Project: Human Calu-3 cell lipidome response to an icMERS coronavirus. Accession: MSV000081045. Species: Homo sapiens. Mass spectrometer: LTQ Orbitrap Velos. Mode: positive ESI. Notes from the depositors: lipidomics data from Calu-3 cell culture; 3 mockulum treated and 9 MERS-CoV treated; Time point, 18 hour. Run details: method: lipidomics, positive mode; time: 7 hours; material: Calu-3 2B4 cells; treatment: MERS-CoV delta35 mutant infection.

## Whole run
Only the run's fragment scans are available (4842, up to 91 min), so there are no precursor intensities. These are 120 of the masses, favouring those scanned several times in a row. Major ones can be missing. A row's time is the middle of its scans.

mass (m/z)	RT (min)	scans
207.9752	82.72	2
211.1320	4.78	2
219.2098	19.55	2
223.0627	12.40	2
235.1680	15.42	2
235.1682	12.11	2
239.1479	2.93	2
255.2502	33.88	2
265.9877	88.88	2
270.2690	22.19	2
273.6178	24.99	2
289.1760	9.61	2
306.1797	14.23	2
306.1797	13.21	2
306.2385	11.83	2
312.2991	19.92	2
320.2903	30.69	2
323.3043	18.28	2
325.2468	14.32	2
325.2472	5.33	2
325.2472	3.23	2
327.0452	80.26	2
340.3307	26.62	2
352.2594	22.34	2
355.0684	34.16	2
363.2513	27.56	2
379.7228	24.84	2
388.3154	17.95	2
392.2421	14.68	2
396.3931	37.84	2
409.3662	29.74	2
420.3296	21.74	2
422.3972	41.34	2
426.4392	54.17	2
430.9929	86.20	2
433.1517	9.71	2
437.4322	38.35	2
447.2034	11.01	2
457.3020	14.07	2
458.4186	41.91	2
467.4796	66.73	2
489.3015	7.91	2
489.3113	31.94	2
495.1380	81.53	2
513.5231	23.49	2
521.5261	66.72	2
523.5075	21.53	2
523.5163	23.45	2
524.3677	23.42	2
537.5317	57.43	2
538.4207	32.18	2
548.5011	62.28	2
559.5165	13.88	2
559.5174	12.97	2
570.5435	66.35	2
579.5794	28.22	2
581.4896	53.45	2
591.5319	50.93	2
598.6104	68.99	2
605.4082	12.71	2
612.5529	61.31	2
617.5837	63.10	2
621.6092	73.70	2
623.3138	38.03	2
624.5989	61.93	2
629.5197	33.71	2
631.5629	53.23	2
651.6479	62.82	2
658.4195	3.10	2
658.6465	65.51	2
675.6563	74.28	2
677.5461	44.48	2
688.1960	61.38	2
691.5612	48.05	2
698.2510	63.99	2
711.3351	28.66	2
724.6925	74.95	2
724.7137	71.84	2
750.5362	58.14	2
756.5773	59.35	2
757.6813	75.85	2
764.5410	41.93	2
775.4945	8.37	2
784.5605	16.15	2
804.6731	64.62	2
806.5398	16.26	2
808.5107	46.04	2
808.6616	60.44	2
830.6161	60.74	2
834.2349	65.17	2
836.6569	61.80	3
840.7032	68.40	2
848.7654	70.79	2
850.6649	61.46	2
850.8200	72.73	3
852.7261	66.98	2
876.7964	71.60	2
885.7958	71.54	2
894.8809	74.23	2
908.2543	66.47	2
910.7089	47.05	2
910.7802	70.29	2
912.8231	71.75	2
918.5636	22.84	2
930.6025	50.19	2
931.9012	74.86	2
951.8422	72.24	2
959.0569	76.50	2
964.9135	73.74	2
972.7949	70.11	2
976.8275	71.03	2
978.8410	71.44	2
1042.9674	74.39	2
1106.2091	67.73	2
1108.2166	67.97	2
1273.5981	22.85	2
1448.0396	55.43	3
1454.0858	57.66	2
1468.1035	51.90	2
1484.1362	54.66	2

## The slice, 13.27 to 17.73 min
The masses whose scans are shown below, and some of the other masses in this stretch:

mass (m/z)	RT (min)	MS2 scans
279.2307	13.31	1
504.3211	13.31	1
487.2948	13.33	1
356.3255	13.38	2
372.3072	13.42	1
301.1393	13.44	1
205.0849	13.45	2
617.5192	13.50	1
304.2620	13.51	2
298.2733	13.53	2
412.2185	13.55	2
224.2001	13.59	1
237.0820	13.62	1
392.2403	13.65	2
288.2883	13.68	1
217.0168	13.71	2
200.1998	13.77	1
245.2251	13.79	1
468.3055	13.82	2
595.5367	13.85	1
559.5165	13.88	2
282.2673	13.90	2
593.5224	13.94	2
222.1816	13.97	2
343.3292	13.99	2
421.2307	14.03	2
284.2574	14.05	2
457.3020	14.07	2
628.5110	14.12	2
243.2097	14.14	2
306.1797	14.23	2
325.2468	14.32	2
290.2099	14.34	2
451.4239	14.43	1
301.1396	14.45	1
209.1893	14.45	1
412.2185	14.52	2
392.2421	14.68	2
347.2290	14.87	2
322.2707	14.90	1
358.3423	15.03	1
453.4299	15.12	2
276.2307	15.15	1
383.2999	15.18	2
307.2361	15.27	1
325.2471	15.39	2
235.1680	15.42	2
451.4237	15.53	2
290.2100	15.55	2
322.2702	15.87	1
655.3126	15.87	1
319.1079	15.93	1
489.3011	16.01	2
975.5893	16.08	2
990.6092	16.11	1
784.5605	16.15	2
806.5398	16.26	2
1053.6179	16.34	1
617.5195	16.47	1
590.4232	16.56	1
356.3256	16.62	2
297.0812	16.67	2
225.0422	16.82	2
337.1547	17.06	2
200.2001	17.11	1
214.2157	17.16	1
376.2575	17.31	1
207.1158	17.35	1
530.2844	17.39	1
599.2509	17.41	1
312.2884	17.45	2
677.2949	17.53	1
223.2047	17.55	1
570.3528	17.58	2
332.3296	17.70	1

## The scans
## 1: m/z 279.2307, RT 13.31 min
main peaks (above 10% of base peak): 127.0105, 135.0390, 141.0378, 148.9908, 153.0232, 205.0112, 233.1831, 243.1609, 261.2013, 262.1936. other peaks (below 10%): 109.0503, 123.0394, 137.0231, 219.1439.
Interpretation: Ion formula C18H31O2+; adduct and structure open. This scan alone may not settle the call. Much of the strong signal is not assigned to this ion.

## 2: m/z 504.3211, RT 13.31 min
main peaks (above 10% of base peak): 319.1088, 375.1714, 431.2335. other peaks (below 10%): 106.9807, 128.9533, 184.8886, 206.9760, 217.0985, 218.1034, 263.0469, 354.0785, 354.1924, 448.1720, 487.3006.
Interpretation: Ion C29H47NO4P+, likely [M+NH4]+ of C29H43O4P; structure open.
Annotated peaks:
- 217.0985 C10H18O3P+
- 319.1088 C17H20O4P+
- 375.1714 C21H28O4P+
- 431.2335 C25H36O4P+ (C4H11N lost)
Structure candidates for C29H43O4P [M+NH4]+, most likely first:
- 0.36 CC(C)(C)c1cc2c(c(C(C)(C)C)c1)OP(=O)(O)Oc1c(cc(C(C)(C)C)cc1C(C)(C)C)C2
- 0.64 other

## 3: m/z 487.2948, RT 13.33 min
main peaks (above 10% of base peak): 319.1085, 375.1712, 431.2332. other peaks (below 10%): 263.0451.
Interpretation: Tentatively CC(C)(C)c1cc2c(c(C(C)(C)C)c1)OP(=O)(O)Oc1c(cc(C(C)(C)C)cc1C(C)(C)C)C2 (C29H43O4P, [M+H]+). Class: Organic phosphoric acids and derivatives.
Annotated peaks:
- 319.1085 C17H20O4P+
- 375.1712 C21H28O4P+
- 431.2332 C25H36O4P+ (C4H8 lost)
Structure candidates for C29H43O4P [M+H]+, most likely first:
- 0.54 CC(C)(C)c1cc2c(c(C(C)(C)C)c1)OP(=O)(O)Oc1c(cc(C(C)(C)C)cc1C(C)(C)C)C2
- 0.04 CC(C)(C)c1ccc2c(C(C)(C)C)c1Cc1c(C(C)(C)C)ccc(c1C(C)(C)C)OP(=O)(O)O2
- 0.04 COP1(=O)Oc2c(cc(C(C)(C)C)cc2C(C)(C)C)-c2cc(C(C)(C)C)cc(C(C)(C)C)c2O1
- 0.04 CC(C)(C)c1cc2c(c(C(C)(C)C)c1)Cc1c(cc(C(C)(C)C)cc1C(C)(C)C)OP(=O)(O)O2
- 0.34 other

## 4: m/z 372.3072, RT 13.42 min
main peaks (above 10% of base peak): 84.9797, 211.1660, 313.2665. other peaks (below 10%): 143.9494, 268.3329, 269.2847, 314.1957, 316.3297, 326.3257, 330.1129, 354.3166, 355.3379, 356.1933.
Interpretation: Ion formula probably C21H42NO4+. This scan alone may not settle the call. Much of the strong signal is not assigned to this ion.

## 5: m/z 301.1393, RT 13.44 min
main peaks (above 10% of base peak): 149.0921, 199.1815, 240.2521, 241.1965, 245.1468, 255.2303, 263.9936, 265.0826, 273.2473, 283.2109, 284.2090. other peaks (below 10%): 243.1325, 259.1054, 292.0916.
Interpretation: Ion formula probably C16H22NaO4+. Much of the strong signal is not assigned to this ion.

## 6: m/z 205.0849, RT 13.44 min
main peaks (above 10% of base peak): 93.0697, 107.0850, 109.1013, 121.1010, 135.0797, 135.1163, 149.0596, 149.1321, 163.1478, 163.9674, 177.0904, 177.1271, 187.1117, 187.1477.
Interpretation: Ion formula C12H13O3+; adduct and structure open.

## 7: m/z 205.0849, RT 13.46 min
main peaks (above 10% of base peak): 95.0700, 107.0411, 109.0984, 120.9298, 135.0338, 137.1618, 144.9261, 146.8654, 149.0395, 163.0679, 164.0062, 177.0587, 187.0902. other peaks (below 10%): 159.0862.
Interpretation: Ion formula C12H13O3+; adduct and structure open. This scan alone may not settle the call. Much of the strong signal is not assigned to this ion.

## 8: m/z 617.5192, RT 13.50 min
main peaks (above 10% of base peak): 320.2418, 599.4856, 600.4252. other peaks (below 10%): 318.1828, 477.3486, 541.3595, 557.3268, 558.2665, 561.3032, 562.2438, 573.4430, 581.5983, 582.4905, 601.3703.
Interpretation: Ion formula probably C36H70N2NaO4+. This ion alone may not settle the call.

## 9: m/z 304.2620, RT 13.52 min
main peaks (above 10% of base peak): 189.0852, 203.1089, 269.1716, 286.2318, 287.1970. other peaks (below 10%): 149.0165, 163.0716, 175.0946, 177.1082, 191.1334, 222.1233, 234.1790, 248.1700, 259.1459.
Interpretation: Ion formula probably C20H34NO+. Much of the strong signal is not assigned to this ion.

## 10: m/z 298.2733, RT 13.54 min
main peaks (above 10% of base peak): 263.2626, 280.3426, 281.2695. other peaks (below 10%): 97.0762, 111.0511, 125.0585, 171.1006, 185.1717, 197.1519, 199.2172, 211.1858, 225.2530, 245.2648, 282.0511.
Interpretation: Ion formula C18H36NO2+; adduct and structure open. This scan alone may not settle the call.

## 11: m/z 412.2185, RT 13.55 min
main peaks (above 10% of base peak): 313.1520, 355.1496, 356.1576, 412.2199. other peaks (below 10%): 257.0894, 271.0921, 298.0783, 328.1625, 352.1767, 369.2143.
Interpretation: Neutral losses: C4H8 to 356.1576. Ranked ion formulas (unconfirmed): C21H31N3NaO4+ 0.11.

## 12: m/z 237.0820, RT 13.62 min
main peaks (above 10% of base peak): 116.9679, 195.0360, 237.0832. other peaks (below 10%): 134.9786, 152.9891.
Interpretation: Reads as inorganic or metal-containing ion.

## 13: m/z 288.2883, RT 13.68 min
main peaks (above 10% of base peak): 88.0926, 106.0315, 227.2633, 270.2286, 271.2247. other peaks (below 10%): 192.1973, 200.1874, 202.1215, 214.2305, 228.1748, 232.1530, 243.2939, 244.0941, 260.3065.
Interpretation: Ion formula probably C17H38NO2+. Much of the strong signal is not assigned to this ion.

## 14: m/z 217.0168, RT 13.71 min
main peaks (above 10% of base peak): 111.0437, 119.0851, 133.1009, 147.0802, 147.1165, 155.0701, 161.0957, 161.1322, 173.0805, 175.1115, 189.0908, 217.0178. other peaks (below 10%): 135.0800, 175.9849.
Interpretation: Unassigned.

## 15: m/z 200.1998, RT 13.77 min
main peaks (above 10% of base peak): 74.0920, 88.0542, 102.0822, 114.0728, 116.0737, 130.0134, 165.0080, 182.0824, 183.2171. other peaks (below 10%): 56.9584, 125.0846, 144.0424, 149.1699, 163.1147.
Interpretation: Ion formula probably C12H26NO+. Much of the strong signal is not assigned to this ion.

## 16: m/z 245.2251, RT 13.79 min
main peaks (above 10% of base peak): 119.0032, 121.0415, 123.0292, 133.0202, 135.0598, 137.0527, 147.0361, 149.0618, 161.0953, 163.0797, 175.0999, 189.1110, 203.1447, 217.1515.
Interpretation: Ion formula C18H29+; adduct and structure open. This scan alone may not settle the call. Much of the strong signal is not assigned to this ion.

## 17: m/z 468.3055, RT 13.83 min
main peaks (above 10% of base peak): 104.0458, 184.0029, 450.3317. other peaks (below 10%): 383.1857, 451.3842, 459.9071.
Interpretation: Ion formula probably C22H47NO7P+. This scan alone may not settle the call. Much of the strong signal is not assigned to this ion.

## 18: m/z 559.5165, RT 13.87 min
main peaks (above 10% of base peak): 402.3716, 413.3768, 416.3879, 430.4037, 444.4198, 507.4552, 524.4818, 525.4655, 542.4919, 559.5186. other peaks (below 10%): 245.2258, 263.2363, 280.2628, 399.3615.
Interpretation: Ion formula probably C36H67N2O2+.
Annotated peaks:
- 245.2258 C18H29+
- 263.2363 C18H31O+
- 280.2628 C18H34NO+
- 399.3615 C28H47O+
- 402.3716 C27H48NO+
- 413.3768 C29H49O+
- 416.3879 C28H50NO+
- 430.4037 C29H52NO+
- 444.4198 C30H54NO+
- 524.4818 C36H62NO+ (H2O + NH3 lost)
- 542.4919 C36H64NO2+ (NH3 lost)
- 559.5186 precursor

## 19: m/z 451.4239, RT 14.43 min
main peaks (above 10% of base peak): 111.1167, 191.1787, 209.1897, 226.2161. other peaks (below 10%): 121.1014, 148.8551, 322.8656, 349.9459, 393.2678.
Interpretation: Ion formula C28H55N2O2+; adduct and structure open.
Annotated peaks:
- 111.1167 C8H15+
- 121.1014 C9H13+
- 191.1787 C14H23+
- 209.1897 C14H25O+
- 226.2161 C14H28NO+

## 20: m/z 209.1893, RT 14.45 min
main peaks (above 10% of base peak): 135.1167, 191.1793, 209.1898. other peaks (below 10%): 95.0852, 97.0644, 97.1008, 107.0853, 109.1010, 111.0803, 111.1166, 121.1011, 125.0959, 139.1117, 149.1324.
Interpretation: Ion formula C14H25O+; adduct and structure open.
Annotated peaks:
- 95.0852 C7H11+
- 97.0644 C6H9O+
- 97.1008 C7H13+
- 107.0853 C8H11+
- 109.1010 C8H13+
- 111.0803 C7H11O+ (C7H14 lost)
- 111.1166 C8H15+ (C6H10O lost)
- 121.1011 C9H13+ (C5H12O lost)
- 125.0959 C8H13O+ (C6H12 lost)
- 135.1167 C10H15+ (C4H10O lost)
- 139.1117 C9H15O+ (C5H10 lost)
- 149.1324 C11H17+ (C3H8O lost)
- 191.1793 C14H23+ (H2O lost)
- 209.1898 precursor

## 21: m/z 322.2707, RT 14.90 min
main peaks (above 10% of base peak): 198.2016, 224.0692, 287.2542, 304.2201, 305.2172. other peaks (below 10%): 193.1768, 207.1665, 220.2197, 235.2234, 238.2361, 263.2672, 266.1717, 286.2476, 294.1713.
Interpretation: Ion formula probably C20H36NO2+. This scan alone may not settle the call.

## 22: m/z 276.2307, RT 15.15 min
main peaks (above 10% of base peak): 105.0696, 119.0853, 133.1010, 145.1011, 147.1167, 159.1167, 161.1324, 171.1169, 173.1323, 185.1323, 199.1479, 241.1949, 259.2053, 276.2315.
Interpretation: Ion C18H30NO+, likely [M+H]+ of C18H29NO; structure open.
Annotated peaks:
- 105.0696 C8H9+
- 119.0853 C9H11+
- 133.1010 C10H13+
- 145.1011 C11H13+
- 147.1167 C11H15+
- 159.1167 C12H15+
- 161.1324 C12H17+
- 173.1323 C13H17+
- 199.1479 C15H19+
- 241.1949 C18H25+ (H2O + NH3 lost)
- 259.2053 C18H27O+ (NH3 lost)
- 276.2315 precursor

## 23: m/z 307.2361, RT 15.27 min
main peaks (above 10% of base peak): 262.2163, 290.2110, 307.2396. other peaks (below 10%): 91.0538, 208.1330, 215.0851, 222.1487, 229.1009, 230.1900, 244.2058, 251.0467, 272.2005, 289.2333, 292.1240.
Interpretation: Ion formula C18H31N2O2+; adduct and structure open.
Annotated peaks:
- 208.1330 C12H18NO2+ (C6H13N lost)
- 262.2163 C17H28NO+ (CH3NO lost)
- 272.2005 C18H26NO+ (H2O + NH3 lost)
- 290.2110 C18H28NO2+ (NH3 lost)
- 307.2396 precursor

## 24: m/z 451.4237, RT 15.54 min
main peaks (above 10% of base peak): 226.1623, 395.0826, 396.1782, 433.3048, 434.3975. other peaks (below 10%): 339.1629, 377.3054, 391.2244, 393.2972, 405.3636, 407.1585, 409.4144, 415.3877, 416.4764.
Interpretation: Ion formula probably C28H55N2O2+. This ion alone may not settle the call. Much of the strong signal is not assigned to this ion.

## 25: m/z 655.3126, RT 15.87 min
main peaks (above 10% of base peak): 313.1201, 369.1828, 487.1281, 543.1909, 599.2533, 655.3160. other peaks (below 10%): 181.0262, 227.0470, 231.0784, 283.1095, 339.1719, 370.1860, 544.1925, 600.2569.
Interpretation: Formula only (level 4): C35H39FN8O4, [M+H]+.
Annotated peaks:
- 487.1281 C23H16FN8O4+
- 543.1909 C27H24FN8O4+
- 599.2533 C31H32FN8O4+ (C4H8 lost)
- 655.3160 precursor

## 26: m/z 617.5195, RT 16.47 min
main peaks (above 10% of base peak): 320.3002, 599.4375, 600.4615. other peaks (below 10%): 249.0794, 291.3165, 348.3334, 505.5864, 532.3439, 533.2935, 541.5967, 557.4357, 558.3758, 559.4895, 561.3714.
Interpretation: Ion formula probably C36H70N2NaO4+. This ion alone may not settle the call. Much of the strong signal is not assigned to this ion.

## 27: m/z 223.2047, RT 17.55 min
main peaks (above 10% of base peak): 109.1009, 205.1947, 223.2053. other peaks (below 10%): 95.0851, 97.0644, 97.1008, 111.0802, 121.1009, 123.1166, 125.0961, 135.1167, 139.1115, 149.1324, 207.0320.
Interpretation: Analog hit: FA 14:1 | [M+H-H2O]+ | delta +14.0157 | +CH2. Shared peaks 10, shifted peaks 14. That gives C15H27O+. Probably one more CH2 (methylated form or homolog); the site is not known. The link is tentative.
Annotated peaks:
- 95.0851 C7H11+
- 97.0644 C6H9O+
- 97.1008 C7H13+
- 109.1009 C8H13+
- 111.0802 C7H11O+
- 121.1009 C9H13+
- 123.1166 C9H15+
- 125.0961 C8H13O+ (C7H14 lost)
- 135.1167 C10H15+ (C5H12O lost)
- 139.1115 C9H15O+ (C6H12 lost)
- 149.1324 C11H17+ (C4H10O lost)
- 205.1947 C15H25+ (H2O lost)
- 223.2053 precursor

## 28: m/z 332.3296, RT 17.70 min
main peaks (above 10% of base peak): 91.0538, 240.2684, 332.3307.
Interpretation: Benzyl-dimethyl-tetradecylammonium, CCCCCCCCCCCCCC[N+](C)(C)Cc1ccccc1 or a close isomer (C23H42N, [M]+). Class: Benzene and substituted derivatives.
Annotated peaks:
- 91.0538 C7H7+
- 240.2684 C16H34N+ (C7H8 lost)
- 332.3307 precursor

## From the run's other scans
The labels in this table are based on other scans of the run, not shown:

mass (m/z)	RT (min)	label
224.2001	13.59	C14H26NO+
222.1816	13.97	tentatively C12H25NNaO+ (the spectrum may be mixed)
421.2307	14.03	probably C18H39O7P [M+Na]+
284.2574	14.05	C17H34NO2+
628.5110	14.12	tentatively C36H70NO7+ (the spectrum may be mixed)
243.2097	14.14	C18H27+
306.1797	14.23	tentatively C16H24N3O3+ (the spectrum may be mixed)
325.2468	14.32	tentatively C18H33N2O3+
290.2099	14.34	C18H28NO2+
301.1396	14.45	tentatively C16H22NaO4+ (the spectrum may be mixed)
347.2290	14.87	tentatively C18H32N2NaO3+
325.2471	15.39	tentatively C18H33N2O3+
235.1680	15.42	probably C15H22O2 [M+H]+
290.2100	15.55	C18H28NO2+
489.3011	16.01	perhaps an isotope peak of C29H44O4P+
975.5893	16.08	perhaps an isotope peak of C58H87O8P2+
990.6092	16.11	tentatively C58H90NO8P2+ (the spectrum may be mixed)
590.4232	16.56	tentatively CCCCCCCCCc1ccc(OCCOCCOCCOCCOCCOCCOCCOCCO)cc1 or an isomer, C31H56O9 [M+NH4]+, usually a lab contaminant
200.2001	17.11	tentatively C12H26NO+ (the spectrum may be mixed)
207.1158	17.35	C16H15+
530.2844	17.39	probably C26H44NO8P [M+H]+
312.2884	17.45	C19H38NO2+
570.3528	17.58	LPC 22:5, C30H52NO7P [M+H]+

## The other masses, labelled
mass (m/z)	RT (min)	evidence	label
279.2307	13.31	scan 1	probably C18H31O2+ (the spectrum may be mixed)
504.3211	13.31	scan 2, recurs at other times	probably C29H43O4P [M+NH4]+ (perhaps background, or a peak's tail)
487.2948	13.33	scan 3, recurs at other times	tentatively CC(C)(C)c1cc2c(c(C(C)(C)C)c1)OP(=O)(O)Oc1c(cc(C(C)(C)C)cc1C(C)(C)C)C2, C29H43O4P [M+H]+, usually a lab contaminant (perhaps background, or a peak's tail)
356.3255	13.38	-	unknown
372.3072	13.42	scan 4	tentatively C21H42NO4+ (the spectrum may be mixed)
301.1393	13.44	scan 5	tentatively C16H22NaO4+ (the spectrum may be mixed)
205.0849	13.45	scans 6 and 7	probably C12H13O3+
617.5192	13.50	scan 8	tentatively C36H70N2NaO4+
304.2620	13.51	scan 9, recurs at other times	tentatively C20H34NO+ (the spectrum may be mixed) (perhaps background, or a peak's tail)
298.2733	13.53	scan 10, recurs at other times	probably C18H36NO2+ (perhaps background, or a peak's tail)
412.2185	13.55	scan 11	unknown
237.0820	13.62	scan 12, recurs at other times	probably an inorganic or metal-containing ion (perhaps background, or a peak's tail)
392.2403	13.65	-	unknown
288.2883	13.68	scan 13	tentatively C17H38NO2+ (the spectrum may be mixed)
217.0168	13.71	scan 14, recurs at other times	unknown (perhaps background, or a peak's tail)
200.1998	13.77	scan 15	tentatively C12H26NO+ (the spectrum may be mixed)
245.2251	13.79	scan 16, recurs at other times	probably C18H29+ (the spectrum may be mixed) (perhaps background, or a peak's tail)
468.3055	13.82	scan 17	tentatively C22H47NO7P+ (the spectrum may be mixed)
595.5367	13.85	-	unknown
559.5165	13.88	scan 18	tentatively C36H67N2O2+
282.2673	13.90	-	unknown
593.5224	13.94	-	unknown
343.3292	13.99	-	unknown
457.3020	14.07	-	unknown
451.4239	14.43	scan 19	C28H55N2O2+
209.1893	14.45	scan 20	C14H25O+
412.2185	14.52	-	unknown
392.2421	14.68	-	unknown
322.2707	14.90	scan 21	tentatively C20H36NO2+
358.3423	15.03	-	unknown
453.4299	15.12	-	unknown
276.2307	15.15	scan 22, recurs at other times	probably C18H29NO [M+H]+ (perhaps background, or a peak's tail)
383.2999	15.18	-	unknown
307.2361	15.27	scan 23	C18H31N2O2+
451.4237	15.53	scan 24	tentatively C28H55N2O2+ (the spectrum may be mixed)
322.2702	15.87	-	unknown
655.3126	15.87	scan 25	probably C35H39FN8O4 [M+H]+
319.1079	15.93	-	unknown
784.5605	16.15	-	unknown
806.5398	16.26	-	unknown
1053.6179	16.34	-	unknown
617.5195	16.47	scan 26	tentatively C36H70N2NaO4+ (the spectrum may be mixed)
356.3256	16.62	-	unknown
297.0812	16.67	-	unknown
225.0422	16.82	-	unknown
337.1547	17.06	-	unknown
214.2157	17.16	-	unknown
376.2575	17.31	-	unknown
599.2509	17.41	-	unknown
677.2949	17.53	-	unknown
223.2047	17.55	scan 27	C15H27O+
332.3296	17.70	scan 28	Benzyl-dimethyl-tetradecylammonium or an isomer, C23H42N [M]+, usually a lab contaminant